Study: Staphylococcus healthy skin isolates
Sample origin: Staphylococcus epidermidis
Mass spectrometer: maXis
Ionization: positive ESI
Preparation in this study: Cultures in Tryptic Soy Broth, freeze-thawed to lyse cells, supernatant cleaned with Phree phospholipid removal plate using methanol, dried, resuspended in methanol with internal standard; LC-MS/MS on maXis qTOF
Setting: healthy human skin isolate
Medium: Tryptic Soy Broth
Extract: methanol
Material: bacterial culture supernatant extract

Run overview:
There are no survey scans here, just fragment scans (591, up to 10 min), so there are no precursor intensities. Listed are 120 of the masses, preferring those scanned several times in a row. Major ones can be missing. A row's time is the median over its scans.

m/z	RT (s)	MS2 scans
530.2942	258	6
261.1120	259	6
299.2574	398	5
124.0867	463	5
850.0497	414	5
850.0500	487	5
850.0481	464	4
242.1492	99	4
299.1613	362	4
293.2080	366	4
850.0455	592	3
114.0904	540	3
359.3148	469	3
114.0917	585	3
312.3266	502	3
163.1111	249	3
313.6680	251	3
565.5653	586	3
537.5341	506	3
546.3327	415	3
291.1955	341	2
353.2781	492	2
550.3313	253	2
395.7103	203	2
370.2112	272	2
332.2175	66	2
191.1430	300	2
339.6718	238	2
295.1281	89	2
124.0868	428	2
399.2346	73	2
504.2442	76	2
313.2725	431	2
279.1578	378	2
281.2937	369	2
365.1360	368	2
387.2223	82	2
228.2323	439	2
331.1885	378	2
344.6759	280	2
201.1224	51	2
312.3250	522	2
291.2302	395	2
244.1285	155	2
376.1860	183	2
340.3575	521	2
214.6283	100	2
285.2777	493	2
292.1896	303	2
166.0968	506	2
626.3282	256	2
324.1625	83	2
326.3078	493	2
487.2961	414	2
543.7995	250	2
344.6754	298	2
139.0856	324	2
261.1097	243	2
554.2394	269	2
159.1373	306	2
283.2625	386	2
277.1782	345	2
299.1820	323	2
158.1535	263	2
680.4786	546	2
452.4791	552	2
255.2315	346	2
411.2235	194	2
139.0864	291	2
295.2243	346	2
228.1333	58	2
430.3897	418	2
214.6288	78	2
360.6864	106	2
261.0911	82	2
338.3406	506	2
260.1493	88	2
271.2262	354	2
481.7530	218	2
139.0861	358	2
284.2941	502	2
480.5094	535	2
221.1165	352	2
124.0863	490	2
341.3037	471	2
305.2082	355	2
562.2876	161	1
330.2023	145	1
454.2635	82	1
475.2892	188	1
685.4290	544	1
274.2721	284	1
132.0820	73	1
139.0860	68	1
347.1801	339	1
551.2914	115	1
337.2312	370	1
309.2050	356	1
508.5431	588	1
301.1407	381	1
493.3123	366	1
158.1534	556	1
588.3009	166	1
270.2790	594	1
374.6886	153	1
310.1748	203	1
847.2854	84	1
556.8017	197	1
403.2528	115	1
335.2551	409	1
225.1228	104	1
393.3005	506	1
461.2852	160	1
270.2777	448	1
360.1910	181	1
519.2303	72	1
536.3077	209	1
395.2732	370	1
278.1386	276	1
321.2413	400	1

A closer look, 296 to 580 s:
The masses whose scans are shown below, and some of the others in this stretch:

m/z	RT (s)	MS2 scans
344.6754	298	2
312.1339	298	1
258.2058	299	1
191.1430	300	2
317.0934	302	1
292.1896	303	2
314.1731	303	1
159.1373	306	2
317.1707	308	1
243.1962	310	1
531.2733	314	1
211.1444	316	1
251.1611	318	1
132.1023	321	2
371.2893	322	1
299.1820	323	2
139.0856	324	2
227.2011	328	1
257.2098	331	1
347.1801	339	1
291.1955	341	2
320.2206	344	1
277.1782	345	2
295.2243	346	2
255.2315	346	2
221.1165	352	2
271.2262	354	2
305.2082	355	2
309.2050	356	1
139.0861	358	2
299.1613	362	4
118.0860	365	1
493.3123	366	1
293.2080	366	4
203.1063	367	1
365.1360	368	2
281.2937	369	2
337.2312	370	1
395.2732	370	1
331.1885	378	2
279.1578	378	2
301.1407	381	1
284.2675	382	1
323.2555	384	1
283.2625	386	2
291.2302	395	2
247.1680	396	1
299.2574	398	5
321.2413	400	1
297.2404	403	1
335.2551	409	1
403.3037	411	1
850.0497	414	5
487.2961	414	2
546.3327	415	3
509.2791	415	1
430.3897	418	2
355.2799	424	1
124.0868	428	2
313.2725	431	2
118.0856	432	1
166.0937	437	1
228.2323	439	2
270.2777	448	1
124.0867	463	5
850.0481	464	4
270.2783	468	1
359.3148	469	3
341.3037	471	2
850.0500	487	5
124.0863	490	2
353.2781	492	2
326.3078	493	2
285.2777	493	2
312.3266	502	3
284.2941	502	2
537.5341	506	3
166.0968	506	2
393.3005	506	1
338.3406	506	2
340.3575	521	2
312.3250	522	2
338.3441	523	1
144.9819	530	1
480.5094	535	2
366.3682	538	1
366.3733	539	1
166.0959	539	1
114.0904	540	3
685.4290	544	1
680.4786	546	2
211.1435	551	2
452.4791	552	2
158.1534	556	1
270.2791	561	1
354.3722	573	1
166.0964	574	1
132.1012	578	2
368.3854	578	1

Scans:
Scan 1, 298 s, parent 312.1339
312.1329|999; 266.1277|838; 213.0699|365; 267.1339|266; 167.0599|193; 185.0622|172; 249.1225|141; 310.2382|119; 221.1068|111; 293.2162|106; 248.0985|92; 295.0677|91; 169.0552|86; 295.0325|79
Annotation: Best ion formula, uncertain: C17H18N3O3+. (p = 0.57).
Peak formulas, by exact mass:
  312.1329 C17H18N3O3+ (precursor)
  266.1277 C16H16N3O+ loss of CH2O2
  221.1068 C15H13N2+ loss of C2H5NO3
  167.0599 C11H7N2+

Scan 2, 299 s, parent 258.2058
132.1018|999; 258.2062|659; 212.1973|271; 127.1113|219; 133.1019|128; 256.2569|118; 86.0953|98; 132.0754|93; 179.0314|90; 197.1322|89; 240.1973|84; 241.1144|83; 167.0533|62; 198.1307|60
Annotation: Likely formula C14H27NO3 ([M+H]+, ion C14H28NO3+). A better scan would help confirm this. (p = 0.79).
Peak formulas, by exact mass:
  258.2062 C14H28NO3+ (precursor)
  240.1973 C14H26NO2+ loss of H2O
  133.1019 C10H13+
  132.1018 C6H14NO2+
  127.1113 C8H15O+
  86.0953 C5H12N+

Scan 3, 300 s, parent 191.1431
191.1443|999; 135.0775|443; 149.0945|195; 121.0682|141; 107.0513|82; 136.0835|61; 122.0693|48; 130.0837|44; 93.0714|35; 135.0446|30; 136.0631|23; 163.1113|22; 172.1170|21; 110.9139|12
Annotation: Composition C13H19O+; not identified further. A better scan would help confirm this.

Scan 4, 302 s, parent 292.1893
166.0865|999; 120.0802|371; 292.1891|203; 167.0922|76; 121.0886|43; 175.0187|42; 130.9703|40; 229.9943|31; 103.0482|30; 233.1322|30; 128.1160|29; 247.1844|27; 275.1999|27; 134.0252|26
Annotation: [M+H]+ of C17H25NO3; best candidate, uncertain: Phe-C8:0, CCCCCCCC(=O)NC(Cc1ccccc1)C(=O)O. (p = 0.53). Likely class: Carboxylic acids and derivatives.
Structure candidates for C17H25NO3 [M+H]+, most likely first:
  Phe-C8:0, CCCCCCCC(=O)NC(Cc1ccccc1)C(=O)O: 53%
  something else: 47%
Peak formulas, by exact mass:
  292.1891 C17H26NO3+ (precursor)
  166.0865 C9H12NO2+
  120.0802 C8H10N+

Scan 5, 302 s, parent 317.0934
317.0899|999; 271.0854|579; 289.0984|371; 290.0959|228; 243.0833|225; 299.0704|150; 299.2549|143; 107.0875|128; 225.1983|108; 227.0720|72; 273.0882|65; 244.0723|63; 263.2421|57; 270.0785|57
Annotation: Composition C19H13N2O3+; not identified further. A better scan would help confirm this.

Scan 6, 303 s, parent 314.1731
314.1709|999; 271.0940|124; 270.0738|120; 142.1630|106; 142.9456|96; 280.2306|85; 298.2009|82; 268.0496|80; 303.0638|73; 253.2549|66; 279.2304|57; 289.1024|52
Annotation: Elutes with scan 4, and the two masses fit one molecule, C17H25NO3, as [M+H]+ there and [M+Na]+ here. The ion is then C17H25NNaO3+.

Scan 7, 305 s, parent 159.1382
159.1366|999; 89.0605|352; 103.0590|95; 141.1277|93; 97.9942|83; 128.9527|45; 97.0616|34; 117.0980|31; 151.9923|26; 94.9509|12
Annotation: Likely formula C9H18O2 ([M+H]+, ion C9H19O2+). (p = 0.95).
Structure candidates for C9H18O2 [M+H]+, most likely first:
  Pentyl butyrate, CCCCCOC(=O)CCC: 32%
  Isoamyl butyrate, CCCC(=O)OCCC(C)C: 8%
  Isoamyl isobutyrate, CC(C)CCOC(=O)C(C)C: 6%
  something else: 54%
Peak formulas, by exact mass:
  159.1366 C9H19O2+ (precursor)
  141.1277 C9H17O+ loss of H2O

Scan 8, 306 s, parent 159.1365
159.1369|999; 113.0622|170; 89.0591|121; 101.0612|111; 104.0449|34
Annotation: Best ion formula, uncertain: C9H19O2+. (p = 0.60).
Structure candidates for C9H18O2 [M+H]+, most likely first:
  Methyl n-octanoate, CCCCCCCC(=O)OC: 34%
  something else: 66%
Peak formulas, by exact mass:
  159.1369 C9H19O2+ (precursor)
  101.0612 C5H9O2+ loss of C4H10

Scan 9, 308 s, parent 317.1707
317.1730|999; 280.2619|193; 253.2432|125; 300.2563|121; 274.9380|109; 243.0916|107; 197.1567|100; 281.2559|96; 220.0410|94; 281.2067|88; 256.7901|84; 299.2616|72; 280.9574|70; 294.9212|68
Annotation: Composition C17H26NaO4+; not identified further. Another ion of the same compound would help confirm this.

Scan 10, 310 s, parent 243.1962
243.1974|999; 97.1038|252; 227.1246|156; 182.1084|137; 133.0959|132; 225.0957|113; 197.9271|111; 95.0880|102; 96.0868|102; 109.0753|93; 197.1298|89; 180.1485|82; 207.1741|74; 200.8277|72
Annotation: Best ion formula, uncertain: C14H27O3+. A better scan would help confirm this.

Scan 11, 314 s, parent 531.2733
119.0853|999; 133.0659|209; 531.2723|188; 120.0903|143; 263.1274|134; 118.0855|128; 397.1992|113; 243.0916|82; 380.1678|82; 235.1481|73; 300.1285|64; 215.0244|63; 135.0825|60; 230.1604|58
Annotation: Low-mass fragments fit 118.0855 C5H12NO2+.

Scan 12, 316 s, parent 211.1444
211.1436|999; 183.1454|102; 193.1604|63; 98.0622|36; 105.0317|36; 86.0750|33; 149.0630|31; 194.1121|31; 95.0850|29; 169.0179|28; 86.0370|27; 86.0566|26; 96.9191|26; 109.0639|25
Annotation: Composition C11H19N2O2+; not identified further. A better scan would help confirm this.

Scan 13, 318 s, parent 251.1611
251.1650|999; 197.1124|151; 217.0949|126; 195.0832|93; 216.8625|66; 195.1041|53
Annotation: Best ion formula, uncertain: C15H23O3+. A better scan would help confirm this.

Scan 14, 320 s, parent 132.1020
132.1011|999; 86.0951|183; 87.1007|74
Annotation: Likely formula C6H13NO2 ([M+H]+, ion C6H14NO2+). (p = 0.90). Likely class: Carboxylic acids and derivatives. A better scan would help confirm this.
Structure candidates for C6H13NO2 [M+H]+, most likely first:
  Leucine, CC(C)CC(N)C(=O)O: 45%
  Isoleucine, CCC(C)C(N)C(=O)O: 7%
  something else: 48%
Peak formulas, by exact mass:
  132.1011 C6H14NO2+ (precursor)
  86.0951 C5H12N+ loss of CH2O2

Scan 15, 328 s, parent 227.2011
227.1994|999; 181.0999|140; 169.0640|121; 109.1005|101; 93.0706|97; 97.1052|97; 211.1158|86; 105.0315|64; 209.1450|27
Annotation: Best ion formula, uncertain: C14H27O2+. A better scan would help confirm this.

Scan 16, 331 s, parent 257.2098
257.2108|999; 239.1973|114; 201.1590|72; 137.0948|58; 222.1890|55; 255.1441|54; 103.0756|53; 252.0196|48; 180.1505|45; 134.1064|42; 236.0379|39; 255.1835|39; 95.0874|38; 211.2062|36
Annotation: Best ion formula, uncertain: C15H29O3+. A better scan would help confirm this.

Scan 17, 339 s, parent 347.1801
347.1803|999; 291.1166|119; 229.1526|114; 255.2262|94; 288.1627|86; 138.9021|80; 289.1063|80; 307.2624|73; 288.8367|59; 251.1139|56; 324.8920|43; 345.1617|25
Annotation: Best ion formula, uncertain: C18H28NaO5+. Another ion of the same compound would help confirm this.

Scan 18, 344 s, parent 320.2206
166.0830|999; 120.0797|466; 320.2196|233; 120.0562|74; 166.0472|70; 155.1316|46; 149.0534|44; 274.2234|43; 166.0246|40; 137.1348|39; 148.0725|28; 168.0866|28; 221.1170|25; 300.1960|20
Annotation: Composition C19H30NO3+; not identified further. A better scan would help confirm this. Much of the strong signal is not assigned to this ion.

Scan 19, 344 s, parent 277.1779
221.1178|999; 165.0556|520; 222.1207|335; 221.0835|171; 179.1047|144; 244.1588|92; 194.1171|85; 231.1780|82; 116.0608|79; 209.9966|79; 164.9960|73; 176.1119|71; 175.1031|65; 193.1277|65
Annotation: Best ion formula, uncertain: C17H25O3+. A better scan would help confirm this. (p = 0.81).
Peak formulas, by exact mass:
  221.1178 C13H17O3+ loss of C4H8
  179.1047 C11H15O2+ loss of C6H10O
  165.0556 C9H9O3+

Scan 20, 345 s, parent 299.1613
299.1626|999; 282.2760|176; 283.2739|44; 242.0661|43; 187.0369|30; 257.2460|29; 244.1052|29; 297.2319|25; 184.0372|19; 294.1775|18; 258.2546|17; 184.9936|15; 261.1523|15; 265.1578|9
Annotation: Composition C17H24NaO3+; not identified further. Another ion of the same compound would help confirm this.

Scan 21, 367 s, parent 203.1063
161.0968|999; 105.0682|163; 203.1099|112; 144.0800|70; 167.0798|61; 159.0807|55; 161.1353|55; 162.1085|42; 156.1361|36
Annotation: Composition C13H15O2+; not identified further. (p = 0.96).
Structure candidates for C13H14O2 [M+H]+, most likely first:
  CC(=O)c1ccc2c(c1)C=CC(C)(C)O2: 16%
  octadecanoyl-[ACP], C=C(C)C1Cc2cc(C(C)=O)ccc2O1: 4%
  something else: 80%
Peak formulas, by exact mass:
  161.0968 C11H13O+ loss of C2H2O
  159.0807 C11H11O+ loss of C2H4O
  105.0682 C8H9+ loss of C5H6O2

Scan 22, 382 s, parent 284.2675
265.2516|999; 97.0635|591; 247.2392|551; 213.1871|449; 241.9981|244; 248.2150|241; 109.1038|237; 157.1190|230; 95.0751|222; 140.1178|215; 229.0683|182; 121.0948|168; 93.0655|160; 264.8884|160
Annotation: Best ion formula, uncertain: C18H35O2+. What was isolated is the M+1 isotope of that ion. (p = 0.64)

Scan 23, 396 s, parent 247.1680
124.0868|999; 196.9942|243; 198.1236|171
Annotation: Best ion formula, uncertain: C12H19N6+. A better scan would help confirm this. (p = 0.71).
Peak formulas, by exact mass:
  124.0868 C6H10N3+

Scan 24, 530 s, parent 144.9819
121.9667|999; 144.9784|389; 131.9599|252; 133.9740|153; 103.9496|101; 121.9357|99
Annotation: Best ion formula, uncertain: C5H2N2NaS+. A better scan would help confirm this. Much of the strong signal is not assigned to this ion.

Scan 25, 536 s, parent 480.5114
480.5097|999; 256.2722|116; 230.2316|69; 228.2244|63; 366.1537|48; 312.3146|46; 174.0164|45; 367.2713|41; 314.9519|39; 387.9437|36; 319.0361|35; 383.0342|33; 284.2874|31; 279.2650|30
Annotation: Best ion formula, uncertain: C32H66NO+. A better scan would help confirm this.

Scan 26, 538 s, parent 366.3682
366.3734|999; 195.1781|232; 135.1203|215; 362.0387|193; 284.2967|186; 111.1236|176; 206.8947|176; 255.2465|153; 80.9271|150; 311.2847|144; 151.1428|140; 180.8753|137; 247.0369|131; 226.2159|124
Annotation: Best ion formula, uncertain: C24H48NO+. A better scan would help confirm this. Much of the strong signal is not assigned to this ion.

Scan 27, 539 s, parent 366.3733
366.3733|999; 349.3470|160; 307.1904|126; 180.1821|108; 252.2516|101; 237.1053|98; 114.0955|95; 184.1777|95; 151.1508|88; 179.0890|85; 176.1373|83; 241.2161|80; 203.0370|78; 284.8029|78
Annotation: Best ion formula, uncertain: C24H48NO+. A better scan would help confirm this.

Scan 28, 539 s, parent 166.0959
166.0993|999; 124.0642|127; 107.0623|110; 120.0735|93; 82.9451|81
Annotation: Best ion formula, uncertain: C8H12N3O+. A better scan would help confirm this.

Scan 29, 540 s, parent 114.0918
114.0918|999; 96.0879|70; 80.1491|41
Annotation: Best ion formula, uncertain: C6H12NO+. Possibly formed in the source.

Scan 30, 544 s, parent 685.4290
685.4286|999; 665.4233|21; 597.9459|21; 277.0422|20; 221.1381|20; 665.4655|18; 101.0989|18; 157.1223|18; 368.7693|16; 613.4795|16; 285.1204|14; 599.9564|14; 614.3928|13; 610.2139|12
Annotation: Best ion formula, uncertain: C42H63NaO4P+. Another ion of the same compound would help confirm this.

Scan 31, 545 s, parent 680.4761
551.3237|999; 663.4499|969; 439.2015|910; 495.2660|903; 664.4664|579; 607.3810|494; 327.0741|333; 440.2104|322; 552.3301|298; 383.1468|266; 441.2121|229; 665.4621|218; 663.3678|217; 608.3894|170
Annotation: Likely Tris(2,4-di-tert-butylphenyl)phosphate, CC(C)(C)c1ccc(OP(=O)(Oc2ccc(C(C)(C)C)cc2C(C)(C)C)Oc2ccc(C(C)(C)C)cc2C(C)(C)C)c(C(C)(C)C)c1 (C42H63O4P, [M+NH4]+). (p = 0.80). Likely class: Organic phosphoric acids and derivatives.
Structure candidates for C42H63O4P [M+NH4]+, most likely first:
  Tris(2,4-di-tert-butylphenyl)phosphate, CC(C)(C)c1ccc(OP(=O)(Oc2ccc(C(C)(C)C)cc2C(C)(C)C)Oc2ccc(C(C)(C)C)cc2C(C)(C)C)c(C(C)(C)C)c1: 80%
  something else: 20%
Peak formulas, by exact mass:
  663.4499 C42H64O4P+ loss of NH3
  608.3894 C37H55NO4P+ loss of C5H12
  551.3237 C34H48O4P+
  495.2660 C30H40O4P+
  439.2015 C26H32O4P+
  327.0741 C18H16O4P+

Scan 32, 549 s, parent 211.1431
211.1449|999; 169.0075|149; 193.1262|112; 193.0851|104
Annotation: Composition C11H19N2O2+; not identified further. A better scan would help confirm this.

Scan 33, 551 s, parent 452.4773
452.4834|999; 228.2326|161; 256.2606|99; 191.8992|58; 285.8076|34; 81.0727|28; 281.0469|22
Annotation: Best ion formula, uncertain: C30H62NO+. A better scan would help confirm this. (p = 0.72).
Structure candidates for C30H61NO [M+H]+, most likely first:
  N-tetradecylhexadecanamide, CCCCCCCCCCCCCCCC(=O)NCCCCCCCCCCCCCC: 29%
  something else: 71%
Peak formulas, by exact mass:
  452.4834 C30H62NO+ (precursor)
  256.2606 C16H34NO+
  228.2326 C14H30NO+

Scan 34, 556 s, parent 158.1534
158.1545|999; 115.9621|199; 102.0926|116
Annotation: Best ion formula, uncertain: C9H20NO+. A better scan would help confirm this.

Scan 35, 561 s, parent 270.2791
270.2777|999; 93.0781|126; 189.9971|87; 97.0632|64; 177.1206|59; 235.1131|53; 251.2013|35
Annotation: Best ion formula, uncertain: C17H36NO+. A better scan would help confirm this.

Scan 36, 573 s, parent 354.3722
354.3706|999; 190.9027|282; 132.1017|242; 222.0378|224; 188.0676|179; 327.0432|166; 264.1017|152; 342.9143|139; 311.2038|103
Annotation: Best ion formula, uncertain: C23H48NO+. A better scan would help confirm this.

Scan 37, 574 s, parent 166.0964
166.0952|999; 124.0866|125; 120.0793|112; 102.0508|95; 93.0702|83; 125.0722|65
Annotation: Composition C8H12N3O+; not identified further. (p = 0.91). Likely class: Organonitrogen compounds. A better scan would help confirm this.
Peak formulas, by exact mass:
  125.0722 C6H9N2O+ loss of C2H3N
  124.0866 C6H10N3+ loss of C2H2O
  93.0702 C7H9+ loss of CH3N3O

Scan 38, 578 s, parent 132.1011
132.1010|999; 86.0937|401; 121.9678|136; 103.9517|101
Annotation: Composition C6H14NO2+; not identified further. A better scan would help confirm this.

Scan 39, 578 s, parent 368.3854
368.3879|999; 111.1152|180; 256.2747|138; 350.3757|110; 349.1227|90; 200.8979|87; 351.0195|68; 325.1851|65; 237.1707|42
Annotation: Best ion formula, uncertain: C24H50NO+. A better scan would help confirm this. (p = 0.70).
Peak formulas, by exact mass:
  368.3879 C24H50NO+ (precursor)
  350.3757 C24H48N+ loss of H2O
  111.1152 C8H15+

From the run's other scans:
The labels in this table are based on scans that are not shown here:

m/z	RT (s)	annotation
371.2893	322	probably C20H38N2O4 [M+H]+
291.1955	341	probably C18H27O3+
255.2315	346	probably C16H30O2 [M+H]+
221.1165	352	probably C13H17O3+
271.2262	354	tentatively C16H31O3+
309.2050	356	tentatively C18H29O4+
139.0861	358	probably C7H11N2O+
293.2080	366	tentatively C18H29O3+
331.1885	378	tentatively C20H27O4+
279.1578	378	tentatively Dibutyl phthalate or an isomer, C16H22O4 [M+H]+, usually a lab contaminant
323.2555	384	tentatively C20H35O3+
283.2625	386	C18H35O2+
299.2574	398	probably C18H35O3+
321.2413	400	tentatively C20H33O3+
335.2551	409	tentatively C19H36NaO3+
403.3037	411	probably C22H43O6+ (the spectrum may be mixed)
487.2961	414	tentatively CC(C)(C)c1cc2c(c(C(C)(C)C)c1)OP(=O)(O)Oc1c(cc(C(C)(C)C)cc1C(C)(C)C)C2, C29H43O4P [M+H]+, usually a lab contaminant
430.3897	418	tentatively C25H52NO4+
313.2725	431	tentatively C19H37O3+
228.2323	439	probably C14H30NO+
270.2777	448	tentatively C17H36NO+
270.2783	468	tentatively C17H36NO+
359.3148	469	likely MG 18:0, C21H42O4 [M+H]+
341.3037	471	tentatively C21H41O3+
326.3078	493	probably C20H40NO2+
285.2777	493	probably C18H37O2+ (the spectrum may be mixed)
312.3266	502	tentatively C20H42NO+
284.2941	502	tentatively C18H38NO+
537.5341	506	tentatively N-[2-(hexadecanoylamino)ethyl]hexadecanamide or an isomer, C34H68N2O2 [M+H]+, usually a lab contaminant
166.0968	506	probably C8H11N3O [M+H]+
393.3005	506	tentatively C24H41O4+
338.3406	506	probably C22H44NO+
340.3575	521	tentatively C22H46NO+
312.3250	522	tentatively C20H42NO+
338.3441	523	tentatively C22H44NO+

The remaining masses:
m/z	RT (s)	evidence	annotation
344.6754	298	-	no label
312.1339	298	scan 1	tentatively C17H18N3O3+
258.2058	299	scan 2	probably C14H27NO3 [M+H]+
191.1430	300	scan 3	probably C13H19O+
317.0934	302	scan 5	probably C19H13N2O3+
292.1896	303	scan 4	tentatively Phe-C8:0, C17H25NO3 [M+H]+
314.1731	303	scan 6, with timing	probably [M+Na]+ of the molecule that gives 292.1896 (tentatively Phe-C8:0)
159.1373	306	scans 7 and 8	probably C9H18O2 [M+H]+
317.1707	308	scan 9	probably C17H26NaO4+
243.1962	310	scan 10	tentatively C14H27O3+
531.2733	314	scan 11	no label
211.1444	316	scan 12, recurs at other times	probably C11H19N2O2+ (perhaps background, or a peak's tail)
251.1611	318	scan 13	tentatively C15H23O3+
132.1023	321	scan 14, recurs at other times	probably C6H13NO2 [M+H]+ (perhaps background, or a peak's tail)
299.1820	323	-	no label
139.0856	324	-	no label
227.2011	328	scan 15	tentatively C14H27O2+
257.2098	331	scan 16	tentatively C15H29O3+
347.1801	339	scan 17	tentatively C18H28NaO5+
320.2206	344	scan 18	probably C19H30NO3+ (the spectrum may be mixed)
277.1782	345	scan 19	tentatively C17H25O3+
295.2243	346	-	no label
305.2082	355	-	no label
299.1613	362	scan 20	probably C17H24NaO3+
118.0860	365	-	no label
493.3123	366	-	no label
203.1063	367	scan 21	C13H15O2+
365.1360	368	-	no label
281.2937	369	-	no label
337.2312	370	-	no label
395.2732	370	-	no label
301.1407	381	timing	probably [M+Na]+ of the molecule that gives 279.1578 (tentatively Dibutyl phthalate or an isomer), usually a lab contaminant
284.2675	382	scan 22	perhaps an isotope peak of C18H35O2+
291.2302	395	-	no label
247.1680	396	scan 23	tentatively C12H19N6+
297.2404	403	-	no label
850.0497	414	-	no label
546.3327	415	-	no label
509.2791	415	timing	probably [M+Na]+ of the molecule that gives 487.2961 (C29H43O4P), usually a lab contaminant
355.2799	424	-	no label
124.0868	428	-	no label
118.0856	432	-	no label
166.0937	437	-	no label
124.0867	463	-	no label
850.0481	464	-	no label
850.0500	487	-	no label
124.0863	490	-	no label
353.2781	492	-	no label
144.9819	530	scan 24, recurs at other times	tentatively C5H2N2NaS+ (the spectrum may be mixed) (perhaps background, or a peak's tail)
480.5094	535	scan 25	tentatively C32H66NO+
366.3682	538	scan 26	tentatively C24H48NO+ (the spectrum may be mixed)
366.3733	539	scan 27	tentatively C24H48NO+
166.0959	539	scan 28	tentatively C8H12N3O+
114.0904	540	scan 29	tentatively C6H12NO+
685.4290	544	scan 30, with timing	probably [M+Na]+ of the molecule that gives 680.4786 (likely Tris(2,4-di-tert-butylphenyl)phosphate), usually a lab contaminant
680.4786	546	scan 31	likely Tris(2,4-di-tert-butylphenyl)phosphate, C42H63O4P [M+NH4]+, usually a lab contaminant
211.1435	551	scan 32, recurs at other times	probably C11H19N2O2+ (perhaps background, or a peak's tail)
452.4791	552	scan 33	tentatively C30H62NO+
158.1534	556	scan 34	tentatively C9H20NO+
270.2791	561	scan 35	tentatively C17H36NO+
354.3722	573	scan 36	tentatively C23H48NO+
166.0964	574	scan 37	probably C8H12N3O+
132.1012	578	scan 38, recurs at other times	probably C6H14NO2+ (perhaps background, or a peak's tail)
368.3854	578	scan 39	tentatively C24H50NO+

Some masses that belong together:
- At 303 s, 2 masses probably come from one molecule, tentatively Phe-C8:0 (C17H25NO3): 292.1896 [M+H]+ and 314.1731 [M+Na]+.
- At 378 s, 2 masses probably come from one molecule, tentatively Dibutyl phthalate or an isomer (C16H22O4), usually a lab contaminant: 279.1578 [M+H]+ and 301.1407 [M+Na]+.
- At 414 s, 2 masses probably come from one molecule, tentatively CC(C)(C)c1cc2c(c(C(C)(C)C)c1)OP(=O)(O)Oc1c(cc(C(C)(C)C)cc1C(C)(C)C)C2 (C29H43O4P), usually a lab contaminant: 487.2961 [M+H]+ and 509.2791 [M+Na]+.
- At 546 s, 2 masses probably come from one molecule, likely Tris(2,4-di-tert-butylphenyl)phosphate (C42H63O4P), usually a lab contaminant: 680.4786 [M+NH4]+ and 685.4290 [M+Na]+.